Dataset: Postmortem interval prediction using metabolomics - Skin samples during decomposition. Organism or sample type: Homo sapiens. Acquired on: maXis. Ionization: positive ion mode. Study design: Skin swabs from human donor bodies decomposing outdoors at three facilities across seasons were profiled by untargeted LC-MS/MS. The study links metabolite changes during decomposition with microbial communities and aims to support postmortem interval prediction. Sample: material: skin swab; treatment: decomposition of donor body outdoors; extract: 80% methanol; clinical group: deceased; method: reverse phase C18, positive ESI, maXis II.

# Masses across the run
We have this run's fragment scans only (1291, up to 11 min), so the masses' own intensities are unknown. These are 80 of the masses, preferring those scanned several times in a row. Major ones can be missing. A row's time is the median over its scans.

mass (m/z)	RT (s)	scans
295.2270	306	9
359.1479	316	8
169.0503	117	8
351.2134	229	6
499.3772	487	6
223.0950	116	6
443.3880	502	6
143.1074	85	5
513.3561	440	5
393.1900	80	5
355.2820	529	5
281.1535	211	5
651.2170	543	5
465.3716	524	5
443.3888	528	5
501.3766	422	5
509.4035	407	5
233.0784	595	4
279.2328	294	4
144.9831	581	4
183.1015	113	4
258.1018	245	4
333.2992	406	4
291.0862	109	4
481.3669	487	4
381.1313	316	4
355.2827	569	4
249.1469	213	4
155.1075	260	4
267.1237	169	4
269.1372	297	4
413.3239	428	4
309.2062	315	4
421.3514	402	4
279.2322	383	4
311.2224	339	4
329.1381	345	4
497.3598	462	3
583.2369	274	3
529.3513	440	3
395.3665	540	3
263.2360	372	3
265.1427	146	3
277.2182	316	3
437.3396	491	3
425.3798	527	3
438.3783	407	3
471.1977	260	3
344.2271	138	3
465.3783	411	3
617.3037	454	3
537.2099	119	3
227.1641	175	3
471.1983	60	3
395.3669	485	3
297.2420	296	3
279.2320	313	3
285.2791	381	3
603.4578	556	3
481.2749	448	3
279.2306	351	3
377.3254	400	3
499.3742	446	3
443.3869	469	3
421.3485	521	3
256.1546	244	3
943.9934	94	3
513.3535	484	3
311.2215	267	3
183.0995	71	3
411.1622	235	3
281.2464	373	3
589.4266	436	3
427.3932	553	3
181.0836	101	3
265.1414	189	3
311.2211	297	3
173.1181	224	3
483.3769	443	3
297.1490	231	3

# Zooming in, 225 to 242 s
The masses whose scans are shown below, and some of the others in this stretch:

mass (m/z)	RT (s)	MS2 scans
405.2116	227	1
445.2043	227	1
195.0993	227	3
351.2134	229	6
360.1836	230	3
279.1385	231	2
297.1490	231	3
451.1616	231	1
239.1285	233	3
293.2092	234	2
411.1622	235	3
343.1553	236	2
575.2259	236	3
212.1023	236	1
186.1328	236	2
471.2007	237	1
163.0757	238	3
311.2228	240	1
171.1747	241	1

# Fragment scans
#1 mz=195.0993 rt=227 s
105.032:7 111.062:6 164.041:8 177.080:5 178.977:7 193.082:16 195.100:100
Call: Composition C11H15O3+; not identified further. This scan alone may not settle the call.

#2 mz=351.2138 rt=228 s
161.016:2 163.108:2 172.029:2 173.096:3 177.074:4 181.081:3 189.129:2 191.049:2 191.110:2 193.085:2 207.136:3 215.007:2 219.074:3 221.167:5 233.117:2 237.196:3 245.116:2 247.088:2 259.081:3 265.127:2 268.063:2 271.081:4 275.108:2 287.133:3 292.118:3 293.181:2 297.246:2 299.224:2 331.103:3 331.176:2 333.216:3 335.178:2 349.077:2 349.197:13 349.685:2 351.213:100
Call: Tentative composition C20H31O5+. This scan alone may not settle the call.

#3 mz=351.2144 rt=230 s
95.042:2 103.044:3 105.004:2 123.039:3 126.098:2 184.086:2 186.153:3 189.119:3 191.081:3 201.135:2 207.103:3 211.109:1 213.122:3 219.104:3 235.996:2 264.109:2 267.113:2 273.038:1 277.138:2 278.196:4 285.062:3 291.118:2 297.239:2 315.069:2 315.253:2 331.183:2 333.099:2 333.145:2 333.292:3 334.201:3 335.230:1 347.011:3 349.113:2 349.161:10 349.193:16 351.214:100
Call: Tentative composition C18H32NaO5+. This scan alone may not settle the call.

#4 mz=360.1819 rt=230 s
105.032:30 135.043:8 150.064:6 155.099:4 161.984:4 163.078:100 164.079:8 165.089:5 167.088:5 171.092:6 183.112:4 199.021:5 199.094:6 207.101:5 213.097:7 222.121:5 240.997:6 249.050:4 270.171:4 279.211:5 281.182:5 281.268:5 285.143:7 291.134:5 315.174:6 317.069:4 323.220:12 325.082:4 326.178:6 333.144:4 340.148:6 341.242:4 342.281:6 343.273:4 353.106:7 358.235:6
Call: Composition C20H26NO5+; not identified further. This scan alone may not settle the call. Some main peaks are unassigned, so the spectrum may be mixed.

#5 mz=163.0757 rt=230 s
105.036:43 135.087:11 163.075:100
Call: Composition C10H11O2+; not identified further. This scan alone may not settle the call.

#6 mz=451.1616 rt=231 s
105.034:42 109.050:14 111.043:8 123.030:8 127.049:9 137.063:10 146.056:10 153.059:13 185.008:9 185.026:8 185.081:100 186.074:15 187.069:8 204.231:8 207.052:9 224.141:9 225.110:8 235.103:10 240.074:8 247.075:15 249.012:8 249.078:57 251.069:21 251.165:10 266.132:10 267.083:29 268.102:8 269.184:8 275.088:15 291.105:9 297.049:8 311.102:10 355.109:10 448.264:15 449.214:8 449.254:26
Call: Candidate ion formulas, none certain: C23H23N4O6+, score 0.12.

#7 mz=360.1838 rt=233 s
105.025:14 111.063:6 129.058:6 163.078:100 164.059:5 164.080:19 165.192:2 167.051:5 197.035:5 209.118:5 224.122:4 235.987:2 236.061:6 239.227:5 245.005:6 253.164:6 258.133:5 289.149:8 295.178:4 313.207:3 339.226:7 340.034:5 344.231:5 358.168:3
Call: Tentative composition C20H26NO5+. This scan alone may not settle the call. Some main peaks are unassigned, so the spectrum may be mixed.

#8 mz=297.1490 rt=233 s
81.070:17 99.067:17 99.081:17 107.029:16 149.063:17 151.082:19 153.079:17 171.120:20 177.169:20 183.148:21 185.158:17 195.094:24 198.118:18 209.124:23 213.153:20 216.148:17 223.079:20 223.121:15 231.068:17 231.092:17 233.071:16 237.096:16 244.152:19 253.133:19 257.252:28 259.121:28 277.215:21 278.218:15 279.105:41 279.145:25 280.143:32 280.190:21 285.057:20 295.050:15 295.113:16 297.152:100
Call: Tentative composition C19H21O3+. This scan alone may not settle the call. Some main peaks are unassigned, so the spectrum may be mixed.

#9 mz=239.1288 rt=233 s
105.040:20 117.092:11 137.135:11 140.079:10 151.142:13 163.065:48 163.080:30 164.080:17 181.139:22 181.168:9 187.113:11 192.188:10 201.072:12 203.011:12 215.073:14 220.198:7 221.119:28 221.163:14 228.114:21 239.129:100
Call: Tentative composition C13H19O4+. This scan alone may not settle the call.

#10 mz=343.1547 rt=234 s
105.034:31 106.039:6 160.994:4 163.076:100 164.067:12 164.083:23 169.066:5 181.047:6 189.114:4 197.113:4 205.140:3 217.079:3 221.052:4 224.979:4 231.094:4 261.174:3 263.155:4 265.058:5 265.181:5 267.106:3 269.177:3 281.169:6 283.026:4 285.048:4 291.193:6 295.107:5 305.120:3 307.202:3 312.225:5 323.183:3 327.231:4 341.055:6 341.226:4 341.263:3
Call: [M+H]+ of C20H22O5; a weak lead is Di(propylene glycol) dibenzoate, CC(COCC(C)OC(=O)c1ccccc1)OC(=O)c1ccccc1 or something close to it. This scan alone may not settle the call.
Chance of each structure for C20H22O5 [M+H]+:
- Di(propylene glycol) dibenzoate, CC(COCC(C)OC(=O)c1ccccc1)OC(=O)c1ccccc1, p=0.39
- 3-(3-benzoyloxypropoxy)propyl benzoate, O=C(OCCCOCCCOC(=O)c1ccccc1)c1ccccc1, p=0.05
- 2-(2-benzoyloxypropoxy)propyl benzoate, CC(COC(=O)c1ccccc1)OCC(C)OC(=O)c1ccccc1, p=0.04
- something else, p=0.52
Peak assignments:
- 105.034: C7H5O+
- 163.076: C10H11O2+
- 169.066: C12H9O+
- 189.114: C9H17O4+

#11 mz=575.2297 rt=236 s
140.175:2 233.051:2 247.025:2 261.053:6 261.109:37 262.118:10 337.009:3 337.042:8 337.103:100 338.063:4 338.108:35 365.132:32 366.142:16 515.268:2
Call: Tentative composition C31H36NaO9+. This scan alone may not settle the call.
Peak assignments:
- 261.109: C13H18NaO4+
- 337.103: C18H18NaO5+
- 365.132: C20H22NaO5+

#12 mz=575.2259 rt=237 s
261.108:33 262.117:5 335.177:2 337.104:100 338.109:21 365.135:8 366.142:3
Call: Tentative composition C31H36NaO9+.
Peak assignments:
- 261.108: C13H18NaO4+

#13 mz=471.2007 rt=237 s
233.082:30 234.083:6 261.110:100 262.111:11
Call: Ion C24H32NaO8+, likely [M+Na]+ of C24H32O8; structure open.
Peak assignments:
- 233.082: C13H13O4+

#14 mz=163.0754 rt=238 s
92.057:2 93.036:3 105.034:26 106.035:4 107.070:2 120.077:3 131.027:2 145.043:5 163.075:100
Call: Tentative composition C10H11O2+. May be an in-source fragment.
Peak assignments:
- 105.034: C7H5O+ loss of C3H6O
- 163.075: C10H11O2+ precursor

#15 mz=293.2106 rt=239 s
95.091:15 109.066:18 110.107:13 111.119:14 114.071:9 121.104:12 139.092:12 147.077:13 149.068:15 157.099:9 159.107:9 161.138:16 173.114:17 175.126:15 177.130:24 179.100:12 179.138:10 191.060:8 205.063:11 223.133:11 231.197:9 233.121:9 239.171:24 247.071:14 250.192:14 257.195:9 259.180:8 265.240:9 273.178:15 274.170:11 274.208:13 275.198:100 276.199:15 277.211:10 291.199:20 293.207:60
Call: Candidate ion formulas, none certain: C18H29O3+, score 0.63. Under C18H29O3+: assigned product ions: 275.198 C18H27O2+, 223.133 C13H19O3+, 109.066 C7H9O+.

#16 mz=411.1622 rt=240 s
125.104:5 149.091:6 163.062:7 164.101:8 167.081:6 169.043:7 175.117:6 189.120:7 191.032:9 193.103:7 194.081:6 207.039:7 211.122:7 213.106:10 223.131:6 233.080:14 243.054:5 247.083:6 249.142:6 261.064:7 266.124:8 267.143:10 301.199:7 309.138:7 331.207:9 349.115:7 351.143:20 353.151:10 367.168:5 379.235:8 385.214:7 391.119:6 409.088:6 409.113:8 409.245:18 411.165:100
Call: Losses from the precursor: C2H4O2 to 351.143, SO3 to 331.207. Fragments with one fitting formula: 149.091 C5H13N2O3+.

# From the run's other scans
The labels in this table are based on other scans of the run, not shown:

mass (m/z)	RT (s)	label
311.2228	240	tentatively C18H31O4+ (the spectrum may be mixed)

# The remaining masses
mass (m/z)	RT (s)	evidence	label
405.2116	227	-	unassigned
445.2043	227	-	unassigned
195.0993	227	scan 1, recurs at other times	probably C11H15O3+ (perhaps background, or a peak's tail)
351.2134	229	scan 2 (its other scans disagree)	tentatively C20H31O5+
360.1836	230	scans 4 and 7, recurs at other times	probably C20H26NO5+ (the spectrum may be mixed) (perhaps background, or a peak's tail)
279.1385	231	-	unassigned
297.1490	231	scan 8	tentatively C19H21O3+ (the spectrum may be mixed)
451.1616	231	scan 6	unassigned
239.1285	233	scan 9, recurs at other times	tentatively C13H19O4+ (perhaps background, or a peak's tail)
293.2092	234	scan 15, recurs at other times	unassigned (perhaps background, or a peak's tail)
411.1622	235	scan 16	unassigned
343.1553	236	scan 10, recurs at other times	tentatively Di(propylene glycol) dibenzoate or an isomer, C20H22O5 [M+H]+, usually a lab contaminant (perhaps background, or a peak's tail)
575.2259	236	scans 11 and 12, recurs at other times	tentatively C31H36NaO9+ (perhaps background, or a peak's tail)
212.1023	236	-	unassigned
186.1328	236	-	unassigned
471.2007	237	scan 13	probably C24H32O8 [M+Na]+
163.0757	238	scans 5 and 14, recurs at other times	probably C10H11O2+ (perhaps background, or a peak's tail)
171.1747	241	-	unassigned